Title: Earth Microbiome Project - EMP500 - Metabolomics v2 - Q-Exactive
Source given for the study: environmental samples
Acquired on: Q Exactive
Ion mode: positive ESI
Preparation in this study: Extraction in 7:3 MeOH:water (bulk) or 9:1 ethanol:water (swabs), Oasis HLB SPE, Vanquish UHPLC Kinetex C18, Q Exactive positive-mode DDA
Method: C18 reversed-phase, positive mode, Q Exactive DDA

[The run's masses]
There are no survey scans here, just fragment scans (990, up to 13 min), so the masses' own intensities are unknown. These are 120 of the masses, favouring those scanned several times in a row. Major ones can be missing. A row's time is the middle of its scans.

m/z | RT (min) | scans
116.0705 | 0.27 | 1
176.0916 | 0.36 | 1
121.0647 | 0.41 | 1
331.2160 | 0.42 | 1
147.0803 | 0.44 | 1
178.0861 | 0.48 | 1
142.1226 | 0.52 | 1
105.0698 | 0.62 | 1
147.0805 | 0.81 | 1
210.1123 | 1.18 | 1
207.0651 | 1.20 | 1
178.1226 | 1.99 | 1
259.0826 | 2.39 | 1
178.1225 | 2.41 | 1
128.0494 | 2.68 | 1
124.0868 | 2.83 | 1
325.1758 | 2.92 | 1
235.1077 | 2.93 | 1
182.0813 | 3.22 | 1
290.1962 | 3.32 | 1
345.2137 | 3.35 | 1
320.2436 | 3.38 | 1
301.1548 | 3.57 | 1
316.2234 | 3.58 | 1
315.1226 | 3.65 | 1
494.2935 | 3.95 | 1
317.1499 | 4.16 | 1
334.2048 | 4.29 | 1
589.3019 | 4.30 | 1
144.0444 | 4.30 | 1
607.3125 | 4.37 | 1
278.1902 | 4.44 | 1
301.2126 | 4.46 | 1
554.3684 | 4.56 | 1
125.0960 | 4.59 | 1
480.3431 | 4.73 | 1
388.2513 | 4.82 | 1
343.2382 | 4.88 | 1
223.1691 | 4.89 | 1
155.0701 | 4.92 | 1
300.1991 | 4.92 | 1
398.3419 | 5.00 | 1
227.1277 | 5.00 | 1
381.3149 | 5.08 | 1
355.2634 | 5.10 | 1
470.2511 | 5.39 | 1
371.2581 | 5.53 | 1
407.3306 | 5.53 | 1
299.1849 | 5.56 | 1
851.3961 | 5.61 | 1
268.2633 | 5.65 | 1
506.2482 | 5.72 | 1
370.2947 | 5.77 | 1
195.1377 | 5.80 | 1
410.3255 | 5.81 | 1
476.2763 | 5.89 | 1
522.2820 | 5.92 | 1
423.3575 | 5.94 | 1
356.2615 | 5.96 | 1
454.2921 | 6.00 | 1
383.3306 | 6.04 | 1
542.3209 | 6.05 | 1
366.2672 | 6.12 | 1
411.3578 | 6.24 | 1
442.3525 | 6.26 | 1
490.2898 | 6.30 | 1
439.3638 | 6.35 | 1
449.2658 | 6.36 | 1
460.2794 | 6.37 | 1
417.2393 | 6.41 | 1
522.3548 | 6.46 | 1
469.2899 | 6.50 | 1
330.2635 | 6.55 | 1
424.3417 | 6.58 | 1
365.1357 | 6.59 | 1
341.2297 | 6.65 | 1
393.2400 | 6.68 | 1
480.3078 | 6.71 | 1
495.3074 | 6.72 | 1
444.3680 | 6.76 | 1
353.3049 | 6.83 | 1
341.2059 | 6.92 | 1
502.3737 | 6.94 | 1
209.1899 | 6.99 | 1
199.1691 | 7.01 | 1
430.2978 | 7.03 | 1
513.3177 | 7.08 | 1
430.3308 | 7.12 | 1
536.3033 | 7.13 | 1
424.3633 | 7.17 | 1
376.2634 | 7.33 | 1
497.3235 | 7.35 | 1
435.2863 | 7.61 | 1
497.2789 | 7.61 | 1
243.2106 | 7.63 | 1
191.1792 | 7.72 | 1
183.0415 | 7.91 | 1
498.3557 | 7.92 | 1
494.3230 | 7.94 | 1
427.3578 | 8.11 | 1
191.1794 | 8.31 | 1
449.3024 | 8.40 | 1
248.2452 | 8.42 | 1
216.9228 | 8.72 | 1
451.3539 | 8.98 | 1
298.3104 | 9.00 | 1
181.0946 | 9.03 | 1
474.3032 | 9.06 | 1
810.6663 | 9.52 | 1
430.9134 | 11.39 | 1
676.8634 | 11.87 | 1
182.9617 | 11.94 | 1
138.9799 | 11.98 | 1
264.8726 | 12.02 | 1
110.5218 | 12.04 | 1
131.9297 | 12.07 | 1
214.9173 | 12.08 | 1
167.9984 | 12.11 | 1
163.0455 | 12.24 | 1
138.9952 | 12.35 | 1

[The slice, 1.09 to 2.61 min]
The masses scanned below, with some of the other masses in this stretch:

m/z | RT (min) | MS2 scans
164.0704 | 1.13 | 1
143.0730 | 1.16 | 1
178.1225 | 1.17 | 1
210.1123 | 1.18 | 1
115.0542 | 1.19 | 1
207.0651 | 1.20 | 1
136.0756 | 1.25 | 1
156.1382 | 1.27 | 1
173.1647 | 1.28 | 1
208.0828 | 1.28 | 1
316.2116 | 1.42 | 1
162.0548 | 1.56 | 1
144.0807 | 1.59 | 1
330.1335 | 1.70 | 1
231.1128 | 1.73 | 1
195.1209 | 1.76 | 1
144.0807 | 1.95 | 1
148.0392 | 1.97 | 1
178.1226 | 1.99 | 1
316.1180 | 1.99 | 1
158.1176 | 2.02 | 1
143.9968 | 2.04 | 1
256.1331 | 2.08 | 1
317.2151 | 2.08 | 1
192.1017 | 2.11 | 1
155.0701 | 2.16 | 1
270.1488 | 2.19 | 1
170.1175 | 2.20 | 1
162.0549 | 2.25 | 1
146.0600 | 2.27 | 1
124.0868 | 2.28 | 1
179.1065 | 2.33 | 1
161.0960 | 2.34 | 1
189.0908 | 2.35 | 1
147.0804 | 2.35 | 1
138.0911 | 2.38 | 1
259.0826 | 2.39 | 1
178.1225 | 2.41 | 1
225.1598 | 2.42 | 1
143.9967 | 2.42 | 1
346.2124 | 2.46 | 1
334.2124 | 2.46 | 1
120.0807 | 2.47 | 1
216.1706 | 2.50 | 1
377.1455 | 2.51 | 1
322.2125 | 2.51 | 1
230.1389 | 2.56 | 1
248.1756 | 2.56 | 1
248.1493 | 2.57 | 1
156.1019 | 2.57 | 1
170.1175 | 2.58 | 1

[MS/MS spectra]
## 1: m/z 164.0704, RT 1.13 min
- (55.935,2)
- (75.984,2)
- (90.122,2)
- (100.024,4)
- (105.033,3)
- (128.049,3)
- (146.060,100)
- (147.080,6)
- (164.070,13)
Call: C9H10NO2+; most likely C9H9NO2 as [M+H]+. No structure assigned.
Fragment ions: 164.070 = C9H10NO2+ (precursor) | 146.060 = C9H8NO+ loss of H2O

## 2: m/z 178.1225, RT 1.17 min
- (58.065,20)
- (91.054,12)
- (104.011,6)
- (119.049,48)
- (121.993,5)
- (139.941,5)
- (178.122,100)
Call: The ion is C11H16NO+.
Possible structures for C11H16NO [M]+ (probability): (3-formylphenyl)methyl-trimethylazanium, C[N+](C)(C)Cc1cccc(C=O)c1, p=0.34 | (2-formylphenyl)methyl-trimethylazanium, C[N+](C)(C)Cc1ccccc1C=O, p=0.27 | trimethyl(phenacyl)azanium, C[N+](C)(C)CC(=O)c1ccccc1, p=0.16 | (4-formylphenyl)methyl-trimethylazanium, C[N+](C)(C)Cc1ccc(C=O)cc1, p=0.04 | other, p=0.19
Fragment ions: 178.122 = C11H16NO+ (precursor) | 119.049 = C8H7O+ loss of C3H9N | 91.054 = C7H7+ loss of C4H9NO | 58.065 = C3H8N+

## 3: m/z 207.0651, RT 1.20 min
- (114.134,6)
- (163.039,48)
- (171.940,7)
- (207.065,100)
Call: The ion is C11H11O4+.
Possible structures for C11H10O4 [M+H]+ (probability): 7-(2-hydroxyethoxy)chromen-2-one, O=c1ccc2ccc(OCCO)cc2o1, p=0.07 | Vinyl caffeate, C=COC(=O)C=Cc1ccc(O)c(O)c1, p=0.04 | other, p=0.89
Fragment ions: 207.065 = C11H11O4+ (precursor) | 163.039 = C9H7O3+ loss of C2H4O

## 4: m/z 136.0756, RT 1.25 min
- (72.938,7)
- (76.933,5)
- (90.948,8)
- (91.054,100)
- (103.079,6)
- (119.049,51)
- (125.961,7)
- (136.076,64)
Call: The ion is C8H10NO+.
Fragment ions: 136.076 = C8H10NO+ (precursor) | 119.049 = C8H7O+ loss of NH3 | 91.054 = C7H7+ loss of CH3NO

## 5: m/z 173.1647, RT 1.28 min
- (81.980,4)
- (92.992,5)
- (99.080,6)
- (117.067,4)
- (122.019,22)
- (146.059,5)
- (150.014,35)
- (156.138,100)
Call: C9H21N2O+; most likely C9H20N2O as [M+H]+. No structure assigned.
Possible structures for C9H20N2O [M+H]+ (probability): N-(3-aminopropyl)hexanamide, CCCCCC(=O)NCCCN (in silico), p=0.14 | N-(3-aminopropyl)-3-methylpentanamide, CCC(C)CC(=O)NCCCN, p=0.05 | other, p=0.81
Fragment ions: 156.138 = C9H18NO+ loss of NH3 | 99.080 = C6H11O+ loss of C3H10N2

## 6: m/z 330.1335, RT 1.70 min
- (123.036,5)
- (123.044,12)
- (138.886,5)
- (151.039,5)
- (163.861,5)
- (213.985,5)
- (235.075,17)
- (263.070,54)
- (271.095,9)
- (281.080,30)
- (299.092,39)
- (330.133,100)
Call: The ion is C18H20NO5+.
Fragment ions: 330.133 = C18H20NO5+ (precursor) | 299.092 = C17H15O5+ loss of CH5N | 281.080 = C17H13O4+ | 271.095 = C16H15O4+ loss of C2H5NO | 263.070 = C17H11O3+ | 235.075 = C16H11O2+ | 151.039 = C8H7O3+ | 123.044 = C7H7O2+

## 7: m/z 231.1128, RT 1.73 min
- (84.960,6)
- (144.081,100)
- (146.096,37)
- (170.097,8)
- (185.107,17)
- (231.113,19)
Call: C13H15N2O2+; most likely C13H14N2O2 as [M+H]+. No structure assigned.
Fragment ions: 231.113 = C13H15N2O2+ (precursor) | 185.107 = C12H13N2+ loss of CH2O2 | 170.097 = C12H12N+ loss of CH3NO2 | 146.096 = C10H12N+ loss of C3H3NO2 | 144.081 = C10H10N+ loss of C3H5NO2

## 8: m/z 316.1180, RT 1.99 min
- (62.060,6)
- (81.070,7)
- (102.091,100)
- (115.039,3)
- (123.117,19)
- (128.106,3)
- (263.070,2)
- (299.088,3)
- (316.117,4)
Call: Tentative composition C17H18NO5+. A better scan would help confirm this.
Fragment ions: 316.117 = C17H18NO5+ (precursor) | 102.091 = C5H12NO+ | 81.070 = C6H9+ | 62.060 = C2H8NO+

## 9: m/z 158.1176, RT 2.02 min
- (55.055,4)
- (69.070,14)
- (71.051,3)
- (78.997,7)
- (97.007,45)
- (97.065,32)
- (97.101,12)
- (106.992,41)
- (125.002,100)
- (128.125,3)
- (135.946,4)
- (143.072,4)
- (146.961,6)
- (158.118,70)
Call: The ion is C8H16NO2+. A better scan would help confirm this. Some main peaks are unassigned, so the spectrum may be mixed.

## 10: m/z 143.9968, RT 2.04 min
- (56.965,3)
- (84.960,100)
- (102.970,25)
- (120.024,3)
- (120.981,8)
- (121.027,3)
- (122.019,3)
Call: Reads as inorganic or metal-containing ion.

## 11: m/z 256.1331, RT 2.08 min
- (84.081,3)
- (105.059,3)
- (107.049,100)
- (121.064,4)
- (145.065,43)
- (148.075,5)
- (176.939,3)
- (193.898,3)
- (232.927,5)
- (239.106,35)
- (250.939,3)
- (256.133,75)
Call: The ion is C16H18NO2+. Likely class: Isoquinolines and derivatives.
Fragment ions: 256.133 = C16H18NO2+ (precursor) | 239.106 = C16H15O2+ loss of NH3 | 148.075 = C9H10NO+ | 145.065 = C10H9O+ | 121.064 = C8H9O+ | 107.049 = C7H7O+

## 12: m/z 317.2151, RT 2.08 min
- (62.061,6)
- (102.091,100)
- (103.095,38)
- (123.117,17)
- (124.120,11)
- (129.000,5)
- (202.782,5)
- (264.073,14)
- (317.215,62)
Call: C16H30NO5+; most likely C16H29NO5 as [M+H]+. No structure assigned. What was isolated is the M+1 isotope of that ion.

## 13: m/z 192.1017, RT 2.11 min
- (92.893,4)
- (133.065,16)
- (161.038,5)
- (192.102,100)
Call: The ion is C11H14NO2+.
Fragment ions: 192.102 = C11H14NO2+ (precursor) | 133.065 = C9H9O+ loss of C2H5NO

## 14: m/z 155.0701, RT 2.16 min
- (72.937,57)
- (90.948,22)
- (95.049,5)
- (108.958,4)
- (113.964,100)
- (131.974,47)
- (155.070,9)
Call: The ion is C8H11O3+. Some main peaks are unassigned, so the spectrum may be mixed.

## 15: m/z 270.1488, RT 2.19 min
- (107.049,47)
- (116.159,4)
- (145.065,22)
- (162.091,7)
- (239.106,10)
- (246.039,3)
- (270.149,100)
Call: C17H20NO2+; most likely C17H19NO2 as [M+H]+. No structure assigned. Likely class: Isoquinolines and derivatives.
Fragment ions: 270.149 = C17H20NO2+ (precursor) | 239.106 = C16H15O2+ loss of CH5N | 162.091 = C10H12NO+ | 145.065 = C10H9O+ | 107.049 = C7H7O+

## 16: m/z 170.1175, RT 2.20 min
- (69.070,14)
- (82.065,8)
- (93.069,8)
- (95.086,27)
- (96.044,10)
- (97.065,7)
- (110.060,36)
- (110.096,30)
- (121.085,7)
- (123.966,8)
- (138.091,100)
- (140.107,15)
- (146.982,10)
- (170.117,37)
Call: The ion is C9H16NO2+.
Fragment ions: 170.117 = C9H16NO2+ (precursor) | 140.107 = C8H14NO+ loss of CH2O | 138.091 = C8H12NO+ loss of CH4O | 110.096 = C7H12N+ loss of C2H4O2 | 110.060 = C6H8NO+ loss of C3H8O | 97.065 = C6H9O+ loss of C3H7NO | 96.044 = C5H6NO+ loss of C4H10O | 95.086 = C7H11+ loss of C2H5NO2 | 93.069 = C7H9+ loss of C2H7NO2 | 82.065 = C5H8N+ loss of C4H8O2 | 69.070 = C5H9+

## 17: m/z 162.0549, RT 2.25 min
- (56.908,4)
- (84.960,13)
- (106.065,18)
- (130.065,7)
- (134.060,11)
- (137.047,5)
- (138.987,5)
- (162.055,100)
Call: C9H8NO2+; most likely C9H7NO2 as [M+H]+. No structure assigned.
Possible structures for C9H7NO2 [M+H]+ (probability): 6-Amino-2H-chromen-2-one, Nc1ccc2oc(=O)ccc2c1, p=0.16 | 3-Aminocoumarin, Nc1cc2ccccc2oc1=O, p=0.03 | other, p=0.81
Fragment ions: 162.055 = C9H8NO2+ (precursor) | 137.047 = C7H7NO2+• | 134.060 = C8H8NO+ loss of CO | 106.065 = C7H8N+ loss of C2O2

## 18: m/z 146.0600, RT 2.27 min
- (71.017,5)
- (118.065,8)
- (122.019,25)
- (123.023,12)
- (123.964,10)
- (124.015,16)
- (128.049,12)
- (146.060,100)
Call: The ion is C9H8NO+.

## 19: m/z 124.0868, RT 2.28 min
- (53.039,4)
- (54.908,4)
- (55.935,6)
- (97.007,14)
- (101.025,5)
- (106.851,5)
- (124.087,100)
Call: Tentative composition C6H10N3+. A better scan would help confirm this.

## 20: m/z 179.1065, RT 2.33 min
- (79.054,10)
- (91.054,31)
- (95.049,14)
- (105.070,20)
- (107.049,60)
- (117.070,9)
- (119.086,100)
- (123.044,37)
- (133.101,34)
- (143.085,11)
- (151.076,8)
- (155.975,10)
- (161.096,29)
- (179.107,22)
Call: C11H15O2+; most likely C11H14O2 as [M+H]+. No structure assigned.
Fragment ions: 179.107 = C11H15O2+ (precursor) | 161.096 = C11H13O+ loss of H2O | 151.076 = C9H11O2+ loss of C2H4 | 143.085 = C11H11+ loss of 2 H2O | 133.101 = C10H13+ loss of CH2O2 | 123.044 = C7H7O2+ loss of C4H8 | 119.086 = C9H11+ loss of C2H4O2 | 117.070 = C9H9+ loss of C2H6O2 | 107.049 = C7H7O+ loss of C4H8O | 105.070 = C8H9+ loss of C3H6O2 | 95.049 = C6H7O+ loss of C5H8O | 91.054 = C7H7+ loss of C4H8O2 | 79.054 = C6H7+

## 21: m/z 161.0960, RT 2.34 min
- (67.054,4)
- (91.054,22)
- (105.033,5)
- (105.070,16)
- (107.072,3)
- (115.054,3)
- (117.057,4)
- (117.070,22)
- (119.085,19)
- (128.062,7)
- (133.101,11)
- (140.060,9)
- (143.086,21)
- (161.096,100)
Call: Appears at about the same time as scan 20, and the two masses fit one molecule, C11H14O2, as [M+H]+ there and [M+H-H2O]+ here. So this ion is probably C11H13O+.
Fragment ions: 161.096 = C11H13O+ (precursor) | 143.086 = C11H11+ loss of H2O | 133.101 = C10H13+ loss of CO | 128.062 = C10H8+• | 119.085 = C9H11+ loss of C2H2O | 117.070 = C9H9+ loss of C2H4O | 115.054 = C9H7+ loss of C2H6O | 105.070 = C8H9+ loss of C3H4O | 105.033 = C7H5O+ loss of C4H8 | 91.054 = C7H7+ loss of C4H6O | 67.054 = C5H7+ loss of C6H6O

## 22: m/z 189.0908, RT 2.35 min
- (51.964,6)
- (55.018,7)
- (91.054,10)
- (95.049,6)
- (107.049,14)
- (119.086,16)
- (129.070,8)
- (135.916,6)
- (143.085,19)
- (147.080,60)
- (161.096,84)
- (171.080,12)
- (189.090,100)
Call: The ion is C12H13O2+.
Fragment ions: 189.090 = C12H13O2+ (precursor) | 171.080 = C12H11O+ loss of H2O | 161.096 = C11H13O+ loss of CO | 147.080 = C10H11O+ loss of C2H2O | 143.085 = C11H11+ loss of CH2O2 | 129.070 = C10H9+ loss of C2H4O2 | 119.086 = C9H11+ loss of C3H2O2 | 107.049 = C7H7O+ loss of C5H6O | 95.049 = C6H7O+ loss of C6H6O | 91.054 = C7H7+ loss of C5H6O2 | 55.018 = C3H3O+

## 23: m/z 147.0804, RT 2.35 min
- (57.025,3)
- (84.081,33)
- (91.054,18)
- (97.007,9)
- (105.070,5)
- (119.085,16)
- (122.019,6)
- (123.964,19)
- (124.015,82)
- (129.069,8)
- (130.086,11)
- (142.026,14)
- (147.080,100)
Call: Mass differences fit CO to 119.085. Low-mass fragments fit 129.069 C10H9+, 119.085 C9H11+, 105.070 C8H9+, 91.054 C7H7+, 84.081 C5H10N+.

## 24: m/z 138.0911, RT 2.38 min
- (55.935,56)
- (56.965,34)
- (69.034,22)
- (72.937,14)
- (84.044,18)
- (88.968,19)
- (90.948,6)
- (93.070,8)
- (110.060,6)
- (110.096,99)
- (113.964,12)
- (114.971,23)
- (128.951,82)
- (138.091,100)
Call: The ion is C8H12NO+.

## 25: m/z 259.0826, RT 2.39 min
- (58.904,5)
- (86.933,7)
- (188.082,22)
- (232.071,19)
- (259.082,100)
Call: C12H11N4O3+; most likely C12H10N4O3 as [M+H]+. No structure assigned. Likely class: Pteridines and derivatives. A better scan would help confirm this.
Possible structures for C12H10N4O3 [M+H]+ (probability): 8-methoxy-7-methyl-1H-benzo[g]pteridine-2,4-dione, COc1cc2nc3[nH]c(=O)[nH]c(=O)c3nc2cc1C, p=0.09 | 11-hydroxylumichrome, Cc1cc2nc3[nH]c(=O)[nH]c(=O)c3nc2cc1CO, p=0.06 | other, p=0.85
Fragment ions: 259.082 = C12H11N4O3+ (precursor) | 232.071 = C11H10N3O3+ loss of HCN | 188.082 = C10H10N3O+ loss of C2HNO2

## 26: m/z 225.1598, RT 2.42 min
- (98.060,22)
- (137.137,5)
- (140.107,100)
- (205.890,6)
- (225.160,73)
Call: C12H21N2O2+; most likely C12H20N2O2 as [M+H]+. No structure assigned.
Fragment ions: 225.160 = C12H21N2O2+ (precursor) | 140.107 = C8H14NO+ loss of C4H7NO | 98.060 = C5H8NO+

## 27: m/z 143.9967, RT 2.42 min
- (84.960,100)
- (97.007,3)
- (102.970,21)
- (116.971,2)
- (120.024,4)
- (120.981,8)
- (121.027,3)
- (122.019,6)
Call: Reads as inorganic or metal-containing ion.

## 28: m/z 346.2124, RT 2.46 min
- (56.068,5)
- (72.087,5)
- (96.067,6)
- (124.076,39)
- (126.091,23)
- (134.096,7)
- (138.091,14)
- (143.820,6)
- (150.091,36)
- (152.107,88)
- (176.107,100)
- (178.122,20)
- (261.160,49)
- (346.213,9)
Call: Tentative composition C19H28N3O3+.
Fragment ions: 346.213 = C19H28N3O3+ (precursor) | 261.160 = C15H21N2O2+ loss of C4H7NO | 178.122 = C11H16NO+ | 176.107 = C11H14NO+ | 152.107 = C9H14NO+ | 150.091 = C9H12NO+ | 138.091 = C8H12NO+ | 134.096 = C9H12N+ | 126.091 = C7H12NO+ | 124.076 = C7H10NO+

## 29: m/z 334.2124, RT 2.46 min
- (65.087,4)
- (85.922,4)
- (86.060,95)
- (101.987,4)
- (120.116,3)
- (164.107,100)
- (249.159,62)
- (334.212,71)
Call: C18H28N3O3+; most likely C18H27N3O3 as [M+H]+. No structure assigned.
Fragment ions: 334.212 = C18H28N3O3+ (precursor) | 249.159 = C14H21N2O2+ loss of C4H7NO | 164.107 = C10H14NO+ | 86.060 = C4H8NO+

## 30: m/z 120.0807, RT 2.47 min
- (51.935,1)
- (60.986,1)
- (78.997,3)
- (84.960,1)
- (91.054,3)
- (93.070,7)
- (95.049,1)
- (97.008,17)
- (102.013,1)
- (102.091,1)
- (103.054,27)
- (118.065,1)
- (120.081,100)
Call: The ion is C8H10N+.
Fragment ions: 120.081 = C8H10N+ (precursor) | 103.054 = C8H7+ loss of NH3 | 93.070 = C7H9+ loss of HCN | 91.054 = C7H7+ loss of CH3N

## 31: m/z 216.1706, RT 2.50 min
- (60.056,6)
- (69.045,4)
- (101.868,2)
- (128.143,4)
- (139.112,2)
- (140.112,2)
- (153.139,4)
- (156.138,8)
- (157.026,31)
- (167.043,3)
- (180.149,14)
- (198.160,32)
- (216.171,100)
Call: C10H22N3O2+; most likely C10H21N3O2 as [M+H]+. No structure assigned.
Fragment ions: 216.171 = C10H22N3O2+ (precursor) | 198.160 = C10H20N3O+ loss of H2O | 180.149 = C10H18N3+ loss of 2 H2O | 156.138 = C9H18NO+ loss of CH4N2O | 153.139 = C9H17N2+ loss of CH5NO2 | 139.112 = C9H15O+ loss of CH7N3O | 128.143 = C8H18N+ loss of C2H4N2O2 | 69.045 = C3H5N2+

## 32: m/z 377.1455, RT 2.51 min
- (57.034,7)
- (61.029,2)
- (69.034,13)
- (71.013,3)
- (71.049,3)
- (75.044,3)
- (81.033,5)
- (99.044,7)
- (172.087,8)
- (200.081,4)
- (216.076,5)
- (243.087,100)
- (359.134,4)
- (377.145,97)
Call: Putatively Riboflavin (C17H20N4O6, [M+H]+): Cc1cc2nc3c(O)nc(=O)nc-3n(CC(O)C(O)C(O)CO)c2cc1C. Belongs to Organoheterocyclic compounds > Pteridines and derivatives.
Fragment ions: 377.145 = C17H21N4O6+ (precursor) | 359.134 = C17H19N4O5+ loss of H2O | 243.087 = C12H11N4O2+ (*n1c2nc(=O)nc(O)c-2nc2cc(C)c(C)cc21) | 216.076 = C11H10N3O2+ | 200.081 = C11H10N3O+ | 172.087 = C10H10N3+ | 99.044 = C5H7O2+ | 81.033 = C5H5O+ | 75.044 = C3H7O2+ | 71.049 = C4H7O+ | 71.013 = C3H3O2+ | 69.034 = C4H5O+ | 61.029 = C2H5O2+ | 57.034 = C3H5O+

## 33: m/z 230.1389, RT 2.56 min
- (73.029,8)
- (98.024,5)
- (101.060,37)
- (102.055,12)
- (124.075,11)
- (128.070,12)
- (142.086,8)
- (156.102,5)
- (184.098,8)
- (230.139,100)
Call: [M+H-H2O]+ of C11H21NO5; best candidate, uncertain: CCOC(=O)CCNC(=O)C(O)C(C)(C)CO.
Possible structures (probability): CCOC(=O)CCNC(=O)C(O)C(C)(C)CO as [M+H-H2O]+, p=0.60 | 2,4-dihydroxy-3,3-dimethyl-N-(3-oxopent-4-enyl)butanamide, C=CC(=O)CCNC(=O)C(O)C(C)(C)CO as [M+H]+, p=0.03 | other, p=0.37
Fragment ions: 230.139 = C11H20NO4+ (precursor) | 184.098 = C9H14NO3+ loss of C2H6O | 156.102 = C8H14NO2+ loss of C3H6O2 | 142.086 = C7H12NO2+ loss of C4H8O2 | 128.070 = C6H10NO2+ | 124.075 = C7H10NO+ | 102.055 = C4H8NO2+ | 101.060 = C5H9O2+ | 98.024 = C4H4NO2+ | 73.029 = C3H5O2+

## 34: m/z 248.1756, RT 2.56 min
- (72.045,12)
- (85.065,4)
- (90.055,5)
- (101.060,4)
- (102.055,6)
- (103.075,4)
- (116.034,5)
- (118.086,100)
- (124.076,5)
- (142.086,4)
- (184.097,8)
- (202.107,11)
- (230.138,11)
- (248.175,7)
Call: The ion is C14H22N3O+. A better scan would help confirm this. Some main peaks are unassigned, so the spectrum may be mixed.

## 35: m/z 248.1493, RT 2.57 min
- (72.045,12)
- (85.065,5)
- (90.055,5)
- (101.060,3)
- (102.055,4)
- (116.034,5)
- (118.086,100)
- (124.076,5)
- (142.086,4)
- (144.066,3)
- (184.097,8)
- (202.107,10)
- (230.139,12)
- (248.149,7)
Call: Comes out with scan 33, and together they fit one molecule, C11H21NO5, as [M+H-H2O]+ there and [M+H]+ here. [M+H]+ of C11H21NO5, probably CCOC(=O)CCNC(=O)C(O)C(C)(C)CO. Likely class: Carboxylic acids and derivatives.
Possible structures for C11H21NO5 [M+H]+ (probability): CCOC(=O)CCNC(=O)C(O)C(C)(C)CO, p=0.74 | other, p=0.26
Fragment ions: 248.149 = C11H22NO5+ (precursor) | 230.139 = C11H20NO4+ loss of H2O | 202.107 = C9H16NO4+ loss of C2H6O | 184.097 = C9H14NO3+ | 124.076 = C7H10NO+ | 118.086 = C5H12NO2+ (*NCCC(=O)OCC) | 116.034 = C4H6NO3+ | 102.055 = C4H8NO2+ | 90.055 = C3H8NO2+ | 85.065 = C5H9O+ | 72.045 = C3H6NO+

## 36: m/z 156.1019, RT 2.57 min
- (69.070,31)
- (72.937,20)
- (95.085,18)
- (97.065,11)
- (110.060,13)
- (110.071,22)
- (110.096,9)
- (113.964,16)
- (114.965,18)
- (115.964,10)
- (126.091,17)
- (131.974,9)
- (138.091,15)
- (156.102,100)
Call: C8H14NO2+; most likely C8H13NO2 as [M+H]+. No structure assigned.
Fragment ions: 156.102 = C8H14NO2+ (precursor) | 138.091 = C8H12NO+ loss of H2O | 126.091 = C7H12NO+ loss of CH2O | 110.096 = C7H12N+ loss of CH2O2 | 110.060 = C6H8NO+ loss of C2H6O | 97.065 = C6H9O+ loss of C2H5NO | 95.085 = C7H11+ loss of CH3NO2 | 69.070 = C5H9+ loss of C3H5NO2

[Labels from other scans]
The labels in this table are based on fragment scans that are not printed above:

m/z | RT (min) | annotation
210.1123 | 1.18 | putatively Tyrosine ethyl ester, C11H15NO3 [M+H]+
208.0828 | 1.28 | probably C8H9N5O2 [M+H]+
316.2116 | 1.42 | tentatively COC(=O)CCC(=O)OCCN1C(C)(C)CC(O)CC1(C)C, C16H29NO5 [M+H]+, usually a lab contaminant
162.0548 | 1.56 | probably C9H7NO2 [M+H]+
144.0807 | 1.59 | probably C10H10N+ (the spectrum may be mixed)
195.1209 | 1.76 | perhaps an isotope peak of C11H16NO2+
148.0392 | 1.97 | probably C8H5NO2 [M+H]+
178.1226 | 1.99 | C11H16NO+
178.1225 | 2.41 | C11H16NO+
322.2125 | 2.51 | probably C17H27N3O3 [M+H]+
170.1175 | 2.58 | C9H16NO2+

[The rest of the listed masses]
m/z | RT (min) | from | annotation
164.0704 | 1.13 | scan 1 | probably C9H9NO2 [M+H]+
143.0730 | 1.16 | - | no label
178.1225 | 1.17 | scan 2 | C11H16NO+
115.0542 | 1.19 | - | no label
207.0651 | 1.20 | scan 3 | C11H11O4+
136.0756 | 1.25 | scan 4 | C8H10NO+
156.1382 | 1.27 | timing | probably [M+H-NH3]+ of the molecule that gives 173.1647 (C9H20N2O)
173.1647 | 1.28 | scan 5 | probably C9H20N2O [M+H]+
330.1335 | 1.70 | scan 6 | C18H20NO5+
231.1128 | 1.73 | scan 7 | probably C13H14N2O2 [M+H]+
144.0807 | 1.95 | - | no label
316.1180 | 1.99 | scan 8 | tentatively C17H18NO5+
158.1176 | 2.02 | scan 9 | probably C8H16NO2+ (the spectrum may be mixed)
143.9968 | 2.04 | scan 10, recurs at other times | probably an inorganic or metal-containing ion (perhaps background, or a peak's tail)
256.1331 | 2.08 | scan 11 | C16H18NO2+
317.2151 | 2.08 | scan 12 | perhaps an isotope peak of C16H30NO5+
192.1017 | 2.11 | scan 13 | C11H14NO2+
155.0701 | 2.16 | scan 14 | probably C8H11O3+ (the spectrum may be mixed)
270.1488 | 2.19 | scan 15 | probably C17H19NO2 [M+H]+
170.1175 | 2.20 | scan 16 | C9H16NO2+
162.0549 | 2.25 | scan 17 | probably C9H7NO2 [M+H]+
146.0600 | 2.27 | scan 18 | probably C9H8NO+
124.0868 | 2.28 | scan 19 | tentatively C6H10N3+
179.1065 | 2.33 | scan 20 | probably C11H14O2 [M+H]+
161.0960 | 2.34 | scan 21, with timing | probably [M+H-H2O]+ of the molecule that gives 179.1065 (C11H14O2)
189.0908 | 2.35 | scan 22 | C12H13O2+
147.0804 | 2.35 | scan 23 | no label
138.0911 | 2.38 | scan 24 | probably C8H12NO+
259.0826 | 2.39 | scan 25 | probably C12H10N4O3 [M+H]+
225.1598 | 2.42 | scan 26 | probably C12H20N2O2 [M+H]+
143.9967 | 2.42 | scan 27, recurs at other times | probably an inorganic or metal-containing ion (perhaps background, or a peak's tail)
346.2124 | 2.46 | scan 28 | tentatively C19H28N3O3+
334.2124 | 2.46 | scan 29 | probably C18H27N3O3 [M+H]+
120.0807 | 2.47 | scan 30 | C8H10N+
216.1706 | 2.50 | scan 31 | probably C10H21N3O2 [M+H]+
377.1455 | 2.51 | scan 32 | putatively Riboflavin, C17H20N4O6 [M+H]+
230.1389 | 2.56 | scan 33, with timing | probably [M+H-H2O]+ of the molecule that gives 248.1493 (likely CCOC(=O)CCNC(=O)C(O)C(C)(C)CO)
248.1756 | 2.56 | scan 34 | probably C14H22N3O+ (the spectrum may be mixed)
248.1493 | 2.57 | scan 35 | likely CCOC(=O)CCNC(=O)C(O)C(C)(C)CO, C11H21NO5 [M+H]+
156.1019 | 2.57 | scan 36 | probably C8H13NO2 [M+H]+

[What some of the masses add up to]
- At 1.28 min, 2 masses probably come from one molecule, C9H20N2O: 173.1647 [M+H]+ and 156.1382 [M+H-NH3]+.
- At 2.33 min, 2 masses probably come from one molecule, C11H14O2: 179.1065 [M+H]+ and 161.0960 [M+H-H2O]+.
- At 2.57 min, 2 masses probably come from one molecule, likely CCOC(=O)CCNC(=O)C(O)C(C)(C)CO (C11H21NO5): 248.1493 [M+H]+ and 230.1389 [M+H-H2O]+.